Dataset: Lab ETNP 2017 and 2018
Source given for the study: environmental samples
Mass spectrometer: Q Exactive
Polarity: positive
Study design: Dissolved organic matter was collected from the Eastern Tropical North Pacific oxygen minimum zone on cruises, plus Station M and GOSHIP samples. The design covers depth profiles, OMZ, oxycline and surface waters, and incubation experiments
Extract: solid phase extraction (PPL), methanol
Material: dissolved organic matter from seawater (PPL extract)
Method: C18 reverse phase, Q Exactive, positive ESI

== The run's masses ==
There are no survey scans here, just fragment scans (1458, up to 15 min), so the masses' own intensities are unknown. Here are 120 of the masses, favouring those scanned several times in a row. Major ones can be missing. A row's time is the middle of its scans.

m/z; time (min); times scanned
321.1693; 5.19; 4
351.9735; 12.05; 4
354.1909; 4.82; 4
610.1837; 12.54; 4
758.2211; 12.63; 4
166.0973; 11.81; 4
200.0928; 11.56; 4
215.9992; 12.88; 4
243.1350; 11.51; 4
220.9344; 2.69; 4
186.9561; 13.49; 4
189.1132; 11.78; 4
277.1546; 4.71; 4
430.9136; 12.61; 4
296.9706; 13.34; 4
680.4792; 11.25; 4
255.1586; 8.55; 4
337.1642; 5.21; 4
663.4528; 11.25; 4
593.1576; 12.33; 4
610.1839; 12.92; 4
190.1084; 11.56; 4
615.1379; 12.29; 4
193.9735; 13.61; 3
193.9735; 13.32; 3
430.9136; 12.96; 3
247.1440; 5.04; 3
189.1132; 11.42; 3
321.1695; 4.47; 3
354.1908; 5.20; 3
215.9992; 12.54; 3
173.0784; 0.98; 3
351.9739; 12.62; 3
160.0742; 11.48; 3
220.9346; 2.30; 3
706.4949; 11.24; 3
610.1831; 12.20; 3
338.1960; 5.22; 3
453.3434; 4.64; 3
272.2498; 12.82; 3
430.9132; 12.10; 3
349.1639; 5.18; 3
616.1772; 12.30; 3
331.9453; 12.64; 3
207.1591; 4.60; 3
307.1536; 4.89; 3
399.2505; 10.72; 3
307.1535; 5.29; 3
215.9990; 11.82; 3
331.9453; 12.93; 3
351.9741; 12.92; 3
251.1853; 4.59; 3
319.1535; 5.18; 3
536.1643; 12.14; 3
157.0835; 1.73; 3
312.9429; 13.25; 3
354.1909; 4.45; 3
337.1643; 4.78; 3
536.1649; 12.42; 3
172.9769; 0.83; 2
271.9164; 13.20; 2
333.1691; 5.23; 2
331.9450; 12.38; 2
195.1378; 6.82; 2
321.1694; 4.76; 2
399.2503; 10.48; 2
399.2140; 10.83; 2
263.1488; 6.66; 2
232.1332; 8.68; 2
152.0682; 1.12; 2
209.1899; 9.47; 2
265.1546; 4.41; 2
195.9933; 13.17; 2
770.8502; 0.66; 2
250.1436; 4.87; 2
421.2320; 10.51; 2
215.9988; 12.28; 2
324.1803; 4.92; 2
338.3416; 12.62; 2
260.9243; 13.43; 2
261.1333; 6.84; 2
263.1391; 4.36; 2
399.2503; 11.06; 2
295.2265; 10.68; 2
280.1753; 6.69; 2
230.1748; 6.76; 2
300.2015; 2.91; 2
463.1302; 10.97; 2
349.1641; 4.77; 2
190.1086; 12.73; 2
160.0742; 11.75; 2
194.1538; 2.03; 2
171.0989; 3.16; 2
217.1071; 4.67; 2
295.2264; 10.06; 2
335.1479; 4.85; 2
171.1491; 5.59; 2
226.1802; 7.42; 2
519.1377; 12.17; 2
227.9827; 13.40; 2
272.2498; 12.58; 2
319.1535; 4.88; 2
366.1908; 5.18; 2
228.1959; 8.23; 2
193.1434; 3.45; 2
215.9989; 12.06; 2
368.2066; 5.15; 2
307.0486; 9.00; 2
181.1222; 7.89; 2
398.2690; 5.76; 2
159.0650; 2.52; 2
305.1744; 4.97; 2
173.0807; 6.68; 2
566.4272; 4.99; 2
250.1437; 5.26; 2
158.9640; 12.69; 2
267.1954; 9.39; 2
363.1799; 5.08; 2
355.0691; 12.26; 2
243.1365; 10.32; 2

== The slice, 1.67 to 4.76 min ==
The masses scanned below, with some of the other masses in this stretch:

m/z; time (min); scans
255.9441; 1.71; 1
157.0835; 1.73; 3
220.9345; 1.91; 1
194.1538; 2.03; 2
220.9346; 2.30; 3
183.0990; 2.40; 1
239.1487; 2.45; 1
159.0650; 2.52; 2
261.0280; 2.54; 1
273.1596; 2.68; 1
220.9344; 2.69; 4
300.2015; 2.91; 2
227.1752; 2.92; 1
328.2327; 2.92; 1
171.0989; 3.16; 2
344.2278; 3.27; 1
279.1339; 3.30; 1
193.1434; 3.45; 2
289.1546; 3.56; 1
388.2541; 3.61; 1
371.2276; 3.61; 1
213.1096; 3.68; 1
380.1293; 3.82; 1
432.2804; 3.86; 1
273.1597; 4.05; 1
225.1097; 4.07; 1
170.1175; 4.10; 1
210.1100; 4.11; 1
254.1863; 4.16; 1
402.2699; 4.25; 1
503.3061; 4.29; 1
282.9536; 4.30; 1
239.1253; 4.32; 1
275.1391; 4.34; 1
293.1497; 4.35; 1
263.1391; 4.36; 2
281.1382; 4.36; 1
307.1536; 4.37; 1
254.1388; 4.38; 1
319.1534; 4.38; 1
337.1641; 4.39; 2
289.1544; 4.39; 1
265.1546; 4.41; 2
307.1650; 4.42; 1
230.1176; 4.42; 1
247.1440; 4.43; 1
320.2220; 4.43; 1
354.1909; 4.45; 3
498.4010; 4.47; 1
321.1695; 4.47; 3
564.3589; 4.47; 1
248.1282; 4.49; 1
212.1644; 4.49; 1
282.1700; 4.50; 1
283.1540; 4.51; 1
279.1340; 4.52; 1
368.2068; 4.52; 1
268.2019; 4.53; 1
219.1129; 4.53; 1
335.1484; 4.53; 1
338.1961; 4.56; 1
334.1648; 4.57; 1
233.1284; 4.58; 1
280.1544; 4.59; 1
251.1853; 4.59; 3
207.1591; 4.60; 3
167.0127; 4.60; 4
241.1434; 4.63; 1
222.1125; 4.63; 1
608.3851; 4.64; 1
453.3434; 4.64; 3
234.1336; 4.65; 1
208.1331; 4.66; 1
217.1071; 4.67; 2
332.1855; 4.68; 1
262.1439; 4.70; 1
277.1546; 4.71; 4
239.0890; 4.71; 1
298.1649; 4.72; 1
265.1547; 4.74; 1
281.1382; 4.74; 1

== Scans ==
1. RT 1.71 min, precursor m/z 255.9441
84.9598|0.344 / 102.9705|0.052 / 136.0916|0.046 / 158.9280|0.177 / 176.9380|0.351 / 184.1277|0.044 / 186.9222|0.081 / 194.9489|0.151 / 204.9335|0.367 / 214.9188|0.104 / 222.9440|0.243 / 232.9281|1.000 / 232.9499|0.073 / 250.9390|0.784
Reads as inorganic or metal-containing ion.

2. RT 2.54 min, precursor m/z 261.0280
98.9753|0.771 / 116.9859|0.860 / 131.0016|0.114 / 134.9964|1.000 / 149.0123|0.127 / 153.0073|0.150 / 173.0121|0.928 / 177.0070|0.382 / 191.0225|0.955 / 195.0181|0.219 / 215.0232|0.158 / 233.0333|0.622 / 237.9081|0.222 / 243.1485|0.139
Reads as calcium adduct ion (CaC8H13O7+).

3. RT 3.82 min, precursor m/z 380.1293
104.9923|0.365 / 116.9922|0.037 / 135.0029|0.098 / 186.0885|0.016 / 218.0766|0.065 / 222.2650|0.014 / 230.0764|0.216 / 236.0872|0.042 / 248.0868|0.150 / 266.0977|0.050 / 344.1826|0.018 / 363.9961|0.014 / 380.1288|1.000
Neutral losses: C5H8O4 to 248.0868, C6H10O5 to 218.0766. Candidate ion formulas, none certain: C13H22N3O10+, score 0.58. The first would be C13H21N3O10 as [M+H]+. Under C13H22N3O10+: fragment formulas: 266.0977 C8H16N3O7+, 248.0868 C8H14N3O6+, 236.0872 C7H14N3O6+, 230.0764 C8H12N3O5+, 218.0766 C7H12N3O5+, 135.0029 C2H3N2O5+, 116.9922 C2HN2O4+.

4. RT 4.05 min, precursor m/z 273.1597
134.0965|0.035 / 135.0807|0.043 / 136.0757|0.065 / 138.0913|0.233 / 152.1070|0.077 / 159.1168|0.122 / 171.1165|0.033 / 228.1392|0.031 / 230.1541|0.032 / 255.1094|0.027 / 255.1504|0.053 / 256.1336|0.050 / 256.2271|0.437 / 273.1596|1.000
Likely formula C16H20N2O2 ([M+H]+, ion C16H21N2O2+).
Fragment ions: 134.0965 = C9H12N+ | 135.0807 = C9H11O+ | 136.0757 = C8H10NO+ | 138.0913 = C8H12NO+ | 152.1070 = C9H14NO+ | 159.1168 = C12H15+ | 171.1165 = C13H15+ | 228.1392 = C15H18NO+ | 230.1541 = C15H20NO+ | 255.1504 = C16H19N2O+ | 256.1336 = C16H18NO2+ | 273.1596 = C16H21N2O2+ (precursor)

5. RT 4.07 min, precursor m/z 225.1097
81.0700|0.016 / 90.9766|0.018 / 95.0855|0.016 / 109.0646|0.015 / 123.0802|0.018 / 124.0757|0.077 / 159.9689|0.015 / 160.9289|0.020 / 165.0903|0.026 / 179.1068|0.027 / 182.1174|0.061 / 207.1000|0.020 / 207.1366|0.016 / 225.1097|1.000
Ion formula probably C10H18NaO4+. This spectrum alone may not be enough to confirm it.

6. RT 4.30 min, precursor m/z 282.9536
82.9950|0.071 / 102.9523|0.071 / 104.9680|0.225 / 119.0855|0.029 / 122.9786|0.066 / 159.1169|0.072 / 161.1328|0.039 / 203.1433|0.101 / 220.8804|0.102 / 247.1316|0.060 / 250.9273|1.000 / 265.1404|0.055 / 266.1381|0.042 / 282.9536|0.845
Neutral losses: CH4O to 250.9273.

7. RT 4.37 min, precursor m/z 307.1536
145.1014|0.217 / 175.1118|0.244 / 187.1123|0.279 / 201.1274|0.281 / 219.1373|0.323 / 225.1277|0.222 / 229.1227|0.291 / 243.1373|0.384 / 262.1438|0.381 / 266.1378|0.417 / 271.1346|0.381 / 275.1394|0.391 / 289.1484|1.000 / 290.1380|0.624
Neutral losses: CH2O2 + H2O to 243.1373, C5H8O4 to 175.1118, C6H10O5 to 145.1014. Fragments with one fitting formula: 145.1014 C11H13+.

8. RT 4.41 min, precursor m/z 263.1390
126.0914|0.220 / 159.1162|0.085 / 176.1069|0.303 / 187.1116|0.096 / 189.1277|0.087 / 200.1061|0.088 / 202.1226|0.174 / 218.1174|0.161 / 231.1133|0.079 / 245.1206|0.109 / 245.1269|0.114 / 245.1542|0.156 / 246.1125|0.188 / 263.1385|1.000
Composition C14H19N2O3+; not identified further.
Fragment ions: 126.0914 = C7H12NO+ | 159.1162 = C12H15+ | 176.1069 = C11H14NO+ | 187.1116 = C13H15O+ | 189.1277 = C13H17O+ | 200.1061 = C13H14NO+ | 202.1226 = C13H16NO+ | 218.1174 = C13H16NO2+ | 231.1133 = C13H15N2O2+ | 246.1125 = C14H16NO3+ | 263.1385 = C14H19N2O3+ (precursor)

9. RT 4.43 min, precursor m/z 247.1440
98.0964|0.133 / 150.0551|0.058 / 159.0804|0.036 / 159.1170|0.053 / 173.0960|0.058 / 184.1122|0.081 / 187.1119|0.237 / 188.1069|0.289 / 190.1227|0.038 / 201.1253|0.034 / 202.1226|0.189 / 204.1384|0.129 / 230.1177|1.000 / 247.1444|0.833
Composition C14H19N2O2+; not identified further.
Fragment ions: 98.0964 = C6H12N+ | 150.0551 = C8H8NO2+ | 159.1170 = C12H15+ | 173.0960 = C12H13O+ | 184.1122 = C13H14N+ | 187.1119 = C13H15O+ | 188.1069 = C12H14NO+ | 202.1226 = C13H16NO+ | 204.1384 = C13H18NO+ | 230.1177 = C14H16NO2+ | 247.1444 = C14H19N2O2+ (precursor)

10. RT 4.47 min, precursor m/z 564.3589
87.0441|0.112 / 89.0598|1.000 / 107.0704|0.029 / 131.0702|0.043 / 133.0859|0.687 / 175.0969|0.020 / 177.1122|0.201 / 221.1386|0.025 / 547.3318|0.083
Level 2: dodecaethylene glycol | C24H50O13 | [M+NH4]+ | OCCOCCOCCOCCOCCOCCOCCOCCOCCOCCOCCOCCO Regioisomers cannot be ruled out by MS2. (Organic oxygen compounds > Organooxygen compounds).
Fragment ions: 87.0441 = C4H7O2+ | 89.0598 = C4H9O2+ (piece *CCOCCO) | 131.0702 = C6H11O3+ | 133.0859 = C6H13O3+ (piece *CCOCCOCCO) | 175.0969 = C8H15O4+ | 177.1122 = C8H17O4+ (piece *CCOCCOCCOCCO) | 221.1386 = C10H21O5+ (piece *CCOCCOCCOCCOCCO) | 547.3318 = C24H51O13+

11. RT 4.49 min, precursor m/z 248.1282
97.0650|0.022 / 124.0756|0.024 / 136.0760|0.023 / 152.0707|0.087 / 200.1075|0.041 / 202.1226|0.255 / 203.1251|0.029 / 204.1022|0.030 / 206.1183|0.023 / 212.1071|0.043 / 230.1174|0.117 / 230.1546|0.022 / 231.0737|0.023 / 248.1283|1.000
Composition C14H18NO3+; not identified further.
Fragment ions: 97.0650 = C6H9O+ | 124.0756 = C7H10NO+ | 136.0760 = C8H10NO+ | 152.0707 = C8H10NO2+ | 200.1075 = C13H14NO+ | 202.1226 = C13H16NO+ | 204.1022 = C12H14NO2+ | 206.1183 = C12H16NO2+ | 212.1071 = C14H14NO+ | 230.1174 = C14H16NO2+ | 248.1283 = C14H18NO3+ (precursor)

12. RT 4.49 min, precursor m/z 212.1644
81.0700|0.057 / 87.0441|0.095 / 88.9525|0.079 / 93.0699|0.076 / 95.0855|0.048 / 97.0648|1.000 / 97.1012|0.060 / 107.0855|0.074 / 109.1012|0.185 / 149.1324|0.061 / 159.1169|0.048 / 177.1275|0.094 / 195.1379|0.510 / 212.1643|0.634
Composition C12H22NO2+; not identified further.
Fragment ions: 81.0700 = C6H9+ | 87.0441 = C4H7O2+ | 93.0699 = C7H9+ | 95.0855 = C7H11+ | 97.0648 = C6H9O+ | 97.1012 = C7H13+ | 107.0855 = C8H11+ | 109.1012 = C8H13+ | 149.1324 = C11H17+ | 159.1169 = C12H15+ | 177.1275 = C12H17O+ | 195.1379 = C12H19O2+ | 212.1643 = C12H22NO2+ (precursor)

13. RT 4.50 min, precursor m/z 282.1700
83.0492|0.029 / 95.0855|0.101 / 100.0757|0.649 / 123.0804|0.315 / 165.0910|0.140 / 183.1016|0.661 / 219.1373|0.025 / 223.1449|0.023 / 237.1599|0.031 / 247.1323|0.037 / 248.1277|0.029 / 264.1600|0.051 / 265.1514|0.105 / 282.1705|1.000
Composition C15H24NO4+; not identified further.
Fragment ions: 83.0492 = C5H7O+ | 95.0855 = C7H11+ | 100.0757 = C5H10NO+ | 123.0804 = C8H11O+ | 165.0910 = C10H13O2+ | 183.1016 = C10H15O3+ | 247.1323 = C15H19O3+ | 248.1277 = C14H18NO3+ | 264.1600 = C15H22NO3+ | 282.1705 = C15H24NO4+ (precursor)

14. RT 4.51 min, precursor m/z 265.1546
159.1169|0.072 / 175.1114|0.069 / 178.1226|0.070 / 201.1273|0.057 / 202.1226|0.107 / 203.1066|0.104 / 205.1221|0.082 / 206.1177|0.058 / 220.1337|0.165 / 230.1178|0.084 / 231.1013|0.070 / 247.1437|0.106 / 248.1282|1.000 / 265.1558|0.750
Composition C14H21N2O3+; not identified further.
Fragment ions: 159.1169 = C12H15+ | 175.1114 = C12H15O+ | 178.1226 = C11H16NO+ | 202.1226 = C13H16NO+ | 203.1066 = C13H15O2+ | 205.1221 = C13H17O2+ | 206.1177 = C12H16NO2+ | 220.1337 = C13H18NO2+ | 230.1178 = C14H16NO2+ | 247.1437 = C14H19N2O2+ | 248.1282 = C14H18NO3+ | 265.1558 = C14H21N2O3+ (precursor)

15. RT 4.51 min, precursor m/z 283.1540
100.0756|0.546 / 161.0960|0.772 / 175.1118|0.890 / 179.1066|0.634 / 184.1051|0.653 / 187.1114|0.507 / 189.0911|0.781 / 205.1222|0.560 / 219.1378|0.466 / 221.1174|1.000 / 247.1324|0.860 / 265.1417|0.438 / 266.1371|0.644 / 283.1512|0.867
Neutral losses: 2 H2O to 247.1324, CH2O2 + H2O to 219.1378. Fragments with one fitting formula: 100.0756 C5H10NO+.

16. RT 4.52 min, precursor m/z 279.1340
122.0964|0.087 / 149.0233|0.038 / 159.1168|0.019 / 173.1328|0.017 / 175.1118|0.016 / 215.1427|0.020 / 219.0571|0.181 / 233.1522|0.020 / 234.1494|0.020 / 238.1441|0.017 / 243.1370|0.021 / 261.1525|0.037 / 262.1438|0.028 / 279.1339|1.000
Ion formula probably C14H19N2O4+. This spectrum alone may not be enough to confirm it.

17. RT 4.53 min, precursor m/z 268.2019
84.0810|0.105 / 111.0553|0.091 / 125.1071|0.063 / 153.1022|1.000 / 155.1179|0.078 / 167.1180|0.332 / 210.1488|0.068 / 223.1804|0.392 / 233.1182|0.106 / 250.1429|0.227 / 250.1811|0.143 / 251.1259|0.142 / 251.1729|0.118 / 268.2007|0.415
Ion formula probably C14H26N3O2+.
Fragment ions: 84.0810 = C5H10N+ | 111.0553 = C5H7N2O+ | 125.1071 = C7H13N2+ | 153.1022 = C8H13N2O+ | 155.1179 = C8H15N2O+ | 167.1180 = C9H15N2O+ | 210.1488 = C12H20NO2+ | 223.1804 = C13H23N2O+ | 268.2007 = C14H26N3O2+ (precursor)

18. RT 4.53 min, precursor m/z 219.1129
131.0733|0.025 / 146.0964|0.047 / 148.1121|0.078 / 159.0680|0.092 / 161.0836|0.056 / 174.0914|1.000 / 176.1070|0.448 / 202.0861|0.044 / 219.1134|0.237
Likely formula C12H14N2O2 ([M+H]+, ion C12H15N2O2+). Likely class: Indoles and derivatives.
Fragment ions: 146.0964 = C10H12N+ | 148.1121 = C10H14N+ | 174.0914 = C11H12NO+ | 176.1070 = C11H14NO+ | 202.0861 = C12H12NO2+ | 219.1134 = C12H15N2O2+ (precursor)

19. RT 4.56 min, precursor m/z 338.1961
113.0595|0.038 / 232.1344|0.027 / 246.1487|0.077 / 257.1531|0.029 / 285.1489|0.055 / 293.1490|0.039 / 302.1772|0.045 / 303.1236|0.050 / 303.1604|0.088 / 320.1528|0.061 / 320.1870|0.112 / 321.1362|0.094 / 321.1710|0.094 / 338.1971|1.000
Composition C18H28NO5+; not identified further.
Fragment ions: 113.0595 = C6H9O2+ | 246.1487 = C15H20NO2+ | 257.1531 = C17H21O2+ | 285.1489 = C18H21O3+ | 303.1604 = C18H23O4+ | 320.1870 = C18H26NO4+ | 321.1710 = C18H25O5+ | 338.1971 = C18H28NO5+ (precursor)

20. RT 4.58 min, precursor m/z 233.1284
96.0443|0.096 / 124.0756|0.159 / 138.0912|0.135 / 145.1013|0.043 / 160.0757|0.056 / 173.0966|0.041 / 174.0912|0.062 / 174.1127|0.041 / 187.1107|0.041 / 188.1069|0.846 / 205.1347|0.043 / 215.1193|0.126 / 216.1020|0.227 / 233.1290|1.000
Composition C13H17N2O2+; not identified further.
Fragment ions: 96.0443 = C5H6NO+ | 124.0756 = C7H10NO+ | 138.0912 = C8H12NO+ | 145.1013 = C11H13+ | 160.0757 = C10H10NO+ | 173.0966 = C12H13O+ | 174.0912 = C11H12NO+ | 188.1069 = C12H14NO+ | 216.1020 = C13H14NO2+ | 233.1290 = C13H17N2O2+ (precursor)

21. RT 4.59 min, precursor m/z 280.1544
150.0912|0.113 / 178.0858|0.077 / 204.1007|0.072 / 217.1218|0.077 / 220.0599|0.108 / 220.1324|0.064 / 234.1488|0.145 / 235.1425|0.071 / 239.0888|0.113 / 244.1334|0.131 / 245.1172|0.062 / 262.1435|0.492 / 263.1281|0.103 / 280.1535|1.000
Composition C15H22NO4+; not identified further.
Fragment ions: 150.0912 = C9H12NO+ | 178.0858 = C10H12NO2+ | 217.1218 = C14H17O2+ | 220.1324 = C13H18NO2+ | 234.1488 = C14H20NO2+ | 244.1334 = C15H18NO2+ | 245.1172 = C15H17O3+ | 262.1435 = C15H20NO3+ | 263.1281 = C15H19O4+ | 280.1535 = C15H22NO4+ (precursor)

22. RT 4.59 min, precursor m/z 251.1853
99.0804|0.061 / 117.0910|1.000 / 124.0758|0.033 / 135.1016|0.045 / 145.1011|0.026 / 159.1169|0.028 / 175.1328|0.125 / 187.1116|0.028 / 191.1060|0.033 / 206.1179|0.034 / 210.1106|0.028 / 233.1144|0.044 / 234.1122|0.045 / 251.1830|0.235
Likely formula C12H26O5 ([M+H]+, ion C12H27O5+). Likely class: Organooxygen compounds.
Candidates for C12H26O5 [M+H]+, with the chance of each: 29% CC(O)COCC(C)OC(C)COCC(C)O | 18% Tetrapropylene glycol, CC(O)COC(C)COC(C)COC(C)CO | 17% CC(O)COC(C)COCC(C)OCC(C)O | 9% 1-[2-[2-(2-hydroxypropoxy)propoxy]propoxy]propan-2-ol, CC(O)COCC(C)OCC(C)OCC(C)O | 9% 3-[3-[3-(3-hydroxypropoxy)propoxy]propoxy]propan-1-ol, OCCCOCCCOCCCOCCCO | 18% something else
Fragment ions: 99.0804 = C6H11O+ | 117.0910 = C6H13O2+ | 135.1016 = C6H15O3+ | 175.1328 = C9H19O3+ | 251.1830 = C12H27O5+ (precursor)

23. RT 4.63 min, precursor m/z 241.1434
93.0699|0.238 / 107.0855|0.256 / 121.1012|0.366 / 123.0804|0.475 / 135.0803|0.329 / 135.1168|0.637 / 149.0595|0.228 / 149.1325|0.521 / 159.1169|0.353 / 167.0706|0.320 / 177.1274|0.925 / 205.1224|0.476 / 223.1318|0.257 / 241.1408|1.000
Likely formula C13H20O4 ([M+H]+, ion C13H21O4+).
Fragment ions: 93.0699 = C7H9+ | 107.0855 = C8H11+ | 121.1012 = C9H13+ | 123.0804 = C8H11O+ | 135.0803 = C9H11O+ | 135.1168 = C10H15+ | 149.1325 = C11H17+ | 159.1169 = C12H15+ | 167.0706 = C9H11O3+ | 177.1274 = C12H17O+ | 205.1224 = C13H17O2+ | 223.1318 = C13H19O3+ | 241.1408 = C13H21O4+ (precursor)

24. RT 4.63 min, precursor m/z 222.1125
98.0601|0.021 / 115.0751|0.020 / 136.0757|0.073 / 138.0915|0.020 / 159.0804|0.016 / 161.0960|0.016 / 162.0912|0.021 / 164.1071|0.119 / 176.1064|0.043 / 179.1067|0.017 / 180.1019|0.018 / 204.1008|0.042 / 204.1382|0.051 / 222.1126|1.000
Composition C12H16NO3+; not identified further.
Fragment ions: 98.0601 = C5H8NO+ | 115.0751 = C6H11O2+ | 136.0757 = C8H10NO+ | 138.0915 = C8H12NO+ | 159.0804 = C11H11O+ | 161.0960 = C11H13O+ | 162.0912 = C10H12NO+ | 164.1071 = C10H14NO+ | 176.1064 = C11H14NO+ | 179.1067 = C11H15O2+ | 180.1019 = C10H14NO2+ | 222.1126 = C12H16NO3+ (precursor)

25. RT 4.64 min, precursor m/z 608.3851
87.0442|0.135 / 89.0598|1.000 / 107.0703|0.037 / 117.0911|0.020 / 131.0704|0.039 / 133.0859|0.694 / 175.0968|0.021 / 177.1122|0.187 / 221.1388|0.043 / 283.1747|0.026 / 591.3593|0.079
Tentative: HO-PEG13-OH (C26H54O14, [M+NH4]+), OCCOCCOCCOCCOCCOCCOCCOCCOCCOCCOCCOCCOCCO, or a close isomer.
Fragment ions: 87.0442 = C4H7O2+ | 89.0598 = C4H9O2+ | 117.0911 = C6H13O2+ | 133.0859 = C6H13O3+ | 177.1122 = C8H17O4+ | 221.1388 = C10H21O5+

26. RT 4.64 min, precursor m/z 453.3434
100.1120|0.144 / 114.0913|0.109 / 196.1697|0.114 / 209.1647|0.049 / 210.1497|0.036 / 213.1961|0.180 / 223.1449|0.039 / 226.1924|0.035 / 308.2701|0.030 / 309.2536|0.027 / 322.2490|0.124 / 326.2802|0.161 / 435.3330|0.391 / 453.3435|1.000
Likely formula C24H44N4O4 ([M+H]+, ion C24H45N4O4+). Likely class: Lactams.
Candidates for C24H44N4O4 [M+H]+, with the chance of each: 9% O=C1CCCCCNC(=O)CCCCCNC(=O)CCCCC(=O)NCCCCCCN1 (in silico) | 8% O=C1CCCCC(=O)NCCCCCCNC(=O)CCCCC(=O)NCCCCCCN1 | 6% O=C1CCCCCNC(=O)CCCCCNC(=O)CCCCCNC(=O)CCCCCN1 | 77% something else
Fragment ions: 100.1120 = C6H14N+ | 114.0913 = C6H12NO+ | 196.1697 = C12H22NO+ | 209.1647 = C12H21N2O+ | 210.1497 = C12H20NO2+ | 213.1961 = C12H25N2O+ | 223.1449 = C12H19N2O2+ | 308.2701 = C18H34N3O+ | 309.2536 = C18H33N2O2+ | 322.2490 = C18H32N3O2+ | 326.2802 = C18H36N3O2+ | 435.3330 = C24H43N4O3+ | 453.3435 = C24H45N4O4+ (precursor)

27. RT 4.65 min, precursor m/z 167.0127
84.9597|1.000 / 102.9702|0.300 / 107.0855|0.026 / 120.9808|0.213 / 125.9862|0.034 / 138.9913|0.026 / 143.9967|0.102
Reads as inorganic or metal-containing ion.

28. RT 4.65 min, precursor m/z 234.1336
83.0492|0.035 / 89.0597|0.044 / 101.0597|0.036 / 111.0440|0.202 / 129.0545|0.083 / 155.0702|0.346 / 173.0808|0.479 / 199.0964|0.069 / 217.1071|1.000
Composition C10H20NO5+; not identified further.
Fragment ions: 89.0597 = C4H9O2+ | 111.0440 = C6H7O2+ | 129.0545 = C6H9O3+ | 155.0702 = C8H11O3+ | 173.0808 = C8H13O4+ | 199.0964 = C10H15O4+ | 217.1071 = C10H17O5+

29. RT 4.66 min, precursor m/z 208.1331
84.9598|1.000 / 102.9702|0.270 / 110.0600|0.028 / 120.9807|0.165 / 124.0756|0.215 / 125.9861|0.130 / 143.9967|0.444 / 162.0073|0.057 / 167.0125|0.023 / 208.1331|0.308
Composition C12H18NO2+; not identified further. This ion alone may not settle the call. Much of the strong signal is not assigned to this ion.

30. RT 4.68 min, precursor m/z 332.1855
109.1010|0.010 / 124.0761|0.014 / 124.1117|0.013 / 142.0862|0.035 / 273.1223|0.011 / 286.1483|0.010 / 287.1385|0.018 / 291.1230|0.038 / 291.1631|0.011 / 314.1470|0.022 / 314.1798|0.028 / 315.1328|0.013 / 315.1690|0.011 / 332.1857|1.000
Ion formula probably C19H26NO4+.

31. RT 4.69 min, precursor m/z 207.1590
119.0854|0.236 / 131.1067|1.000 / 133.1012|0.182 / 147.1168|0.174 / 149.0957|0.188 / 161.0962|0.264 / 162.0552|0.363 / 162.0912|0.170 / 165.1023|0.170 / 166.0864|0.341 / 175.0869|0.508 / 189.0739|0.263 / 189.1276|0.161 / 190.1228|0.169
Ion formula probably C10H23O4+. Much of the strong signal is not assigned to this ion.

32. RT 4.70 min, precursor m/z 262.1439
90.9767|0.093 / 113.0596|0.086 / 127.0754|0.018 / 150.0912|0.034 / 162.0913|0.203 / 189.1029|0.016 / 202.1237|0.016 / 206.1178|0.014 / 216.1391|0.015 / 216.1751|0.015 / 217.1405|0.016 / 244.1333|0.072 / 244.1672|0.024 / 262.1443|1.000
Composition C15H20NO3+; not identified further.
Fragment ions: 113.0596 = C6H9O2+ | 127.0754 = C7H11O2+ | 150.0912 = C9H12NO+ | 162.0913 = C10H12NO+ | 206.1178 = C12H16NO2+ | 216.1391 = C14H18NO+ | 244.1333 = C15H18NO2+ | 262.1443 = C15H20NO3+ (precursor)

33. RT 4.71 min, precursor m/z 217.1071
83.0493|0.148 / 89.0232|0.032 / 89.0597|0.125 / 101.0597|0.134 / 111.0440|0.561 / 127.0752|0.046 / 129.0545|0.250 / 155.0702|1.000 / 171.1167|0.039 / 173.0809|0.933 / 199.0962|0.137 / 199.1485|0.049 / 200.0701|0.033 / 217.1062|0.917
Composition C10H17O5+; not identified further.
Fragment ions: 83.0493 = C5H7O+ | 89.0597 = C4H9O2+ | 101.0597 = C5H9O2+ | 111.0440 = C6H7O2+ | 127.0752 = C7H11O2+ | 129.0545 = C6H9O3+ | 155.0702 = C8H11O3+ | 173.0809 = C8H13O4+ | 199.0962 = C10H15O4+ | 217.1062 = C10H17O5+ (precursor)

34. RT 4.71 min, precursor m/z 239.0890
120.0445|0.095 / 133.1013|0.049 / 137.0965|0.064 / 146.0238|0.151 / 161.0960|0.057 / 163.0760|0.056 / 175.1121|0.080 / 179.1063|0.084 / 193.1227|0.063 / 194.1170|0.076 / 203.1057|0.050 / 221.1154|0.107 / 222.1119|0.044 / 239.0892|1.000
Ion formula probably C10H16NaO5+. This scan alone may not settle the call.

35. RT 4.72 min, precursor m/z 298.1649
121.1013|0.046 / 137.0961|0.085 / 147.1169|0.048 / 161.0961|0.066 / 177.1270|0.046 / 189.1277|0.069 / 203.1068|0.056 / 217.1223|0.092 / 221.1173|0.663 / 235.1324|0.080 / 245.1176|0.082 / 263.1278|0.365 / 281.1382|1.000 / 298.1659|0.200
Composition C15H24NO5+; not identified further.
Fragment ions: 121.1013 = C9H13+ | 137.0961 = C9H13O+ | 147.1169 = C11H15+ | 161.0961 = C11H13O+ | 177.1270 = C12H17O+ | 189.1277 = C13H17O+ | 203.1068 = C13H15O2+ | 217.1223 = C14H17O2+ | 221.1173 = C13H17O3+ | 235.1324 = C14H19O3+ | 245.1176 = C15H17O3+ | 263.1278 = C15H19O4+ | 281.1382 = C15H21O5+ | 298.1659 = C15H24NO5+ (precursor)

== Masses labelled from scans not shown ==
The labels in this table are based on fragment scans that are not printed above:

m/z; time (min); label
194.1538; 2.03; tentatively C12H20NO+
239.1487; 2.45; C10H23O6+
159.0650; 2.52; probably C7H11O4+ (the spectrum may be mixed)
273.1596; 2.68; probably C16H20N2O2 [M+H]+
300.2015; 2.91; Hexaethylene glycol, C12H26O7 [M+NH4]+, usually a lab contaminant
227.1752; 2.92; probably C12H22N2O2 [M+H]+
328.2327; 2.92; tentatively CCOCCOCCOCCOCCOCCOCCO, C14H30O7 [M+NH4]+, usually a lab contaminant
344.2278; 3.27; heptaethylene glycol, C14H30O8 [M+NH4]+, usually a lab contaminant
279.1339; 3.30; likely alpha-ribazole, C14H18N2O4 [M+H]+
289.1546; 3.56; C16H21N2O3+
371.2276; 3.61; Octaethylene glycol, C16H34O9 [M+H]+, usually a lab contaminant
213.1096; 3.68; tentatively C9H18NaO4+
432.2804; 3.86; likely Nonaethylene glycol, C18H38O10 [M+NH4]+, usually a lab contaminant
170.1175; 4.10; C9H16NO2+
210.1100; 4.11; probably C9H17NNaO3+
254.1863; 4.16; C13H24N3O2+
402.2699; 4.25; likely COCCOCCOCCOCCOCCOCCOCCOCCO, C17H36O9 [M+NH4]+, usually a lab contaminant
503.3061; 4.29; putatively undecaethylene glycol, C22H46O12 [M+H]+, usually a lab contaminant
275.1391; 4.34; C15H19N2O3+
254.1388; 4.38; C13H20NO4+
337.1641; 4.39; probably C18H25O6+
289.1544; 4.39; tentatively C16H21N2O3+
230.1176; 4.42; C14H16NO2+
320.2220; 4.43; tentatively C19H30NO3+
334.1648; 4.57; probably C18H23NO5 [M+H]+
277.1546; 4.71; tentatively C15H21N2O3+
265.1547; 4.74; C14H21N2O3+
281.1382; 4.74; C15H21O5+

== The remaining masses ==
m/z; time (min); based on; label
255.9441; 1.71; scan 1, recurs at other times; probably an inorganic or metal-containing ion (perhaps background, or a peak's tail)
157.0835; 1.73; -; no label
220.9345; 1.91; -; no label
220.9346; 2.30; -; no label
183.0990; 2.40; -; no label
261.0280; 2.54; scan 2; probably a calcium adduct ion
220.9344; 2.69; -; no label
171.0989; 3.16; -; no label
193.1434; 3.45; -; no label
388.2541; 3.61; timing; probably [M+NH4]+ of the molecule that gives 371.2276 (Octaethylene glycol), usually a lab contaminant
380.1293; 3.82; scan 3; no label
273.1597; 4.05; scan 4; probably C16H20N2O2 [M+H]+
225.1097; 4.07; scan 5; tentatively C10H18NaO4+
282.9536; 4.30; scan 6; no label
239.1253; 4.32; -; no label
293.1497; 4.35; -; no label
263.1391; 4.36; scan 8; C14H19N2O3+
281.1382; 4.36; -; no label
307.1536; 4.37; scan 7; no label
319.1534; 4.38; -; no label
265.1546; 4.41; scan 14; C14H21N2O3+
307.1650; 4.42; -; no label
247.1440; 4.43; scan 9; C14H19N2O2+
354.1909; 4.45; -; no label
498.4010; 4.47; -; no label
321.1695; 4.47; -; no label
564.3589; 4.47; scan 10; putatively dodecaethylene glycol, C24H50O13 [M+NH4]+, usually a lab contaminant
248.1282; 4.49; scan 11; C14H18NO3+
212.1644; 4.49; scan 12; C12H22NO2+
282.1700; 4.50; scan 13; C15H24NO4+
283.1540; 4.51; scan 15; no label
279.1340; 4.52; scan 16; tentatively C14H19N2O4+
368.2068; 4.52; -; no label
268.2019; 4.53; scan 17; tentatively C14H26N3O2+
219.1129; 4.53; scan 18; probably C12H14N2O2 [M+H]+
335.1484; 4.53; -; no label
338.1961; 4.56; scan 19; C18H28NO5+
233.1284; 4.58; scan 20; C13H17N2O2+
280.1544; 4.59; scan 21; C15H22NO4+
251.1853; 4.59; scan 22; probably C12H26O5 [M+H]+
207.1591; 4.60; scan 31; tentatively C10H23O4+ (the spectrum may be mixed)
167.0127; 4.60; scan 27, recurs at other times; probably an inorganic or metal-containing ion (perhaps background, or a peak's tail)
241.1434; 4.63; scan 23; probably C13H20O4 [M+H]+
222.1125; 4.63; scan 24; C12H16NO3+
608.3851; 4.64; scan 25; tentatively HO-PEG13-OH or an isomer, C26H54O14 [M+NH4]+, usually a lab contaminant
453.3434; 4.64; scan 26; probably C24H44N4O4 [M+H]+
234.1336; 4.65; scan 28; C10H20NO5+
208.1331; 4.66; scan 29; probably C12H18NO2+ (the spectrum may be mixed)
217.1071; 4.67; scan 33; C10H17O5+
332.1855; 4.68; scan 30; tentatively C19H26NO4+
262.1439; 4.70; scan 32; C15H20NO3+
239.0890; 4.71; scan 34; tentatively C10H16NaO5+
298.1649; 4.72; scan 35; C15H24NO5+

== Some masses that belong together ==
- At 3.61 min, 2 masses probably come from one molecule, Octaethylene glycol (C16H34O9), usually a lab contaminant: 371.2276 [M+H]+ and 388.2541 [M+NH4]+.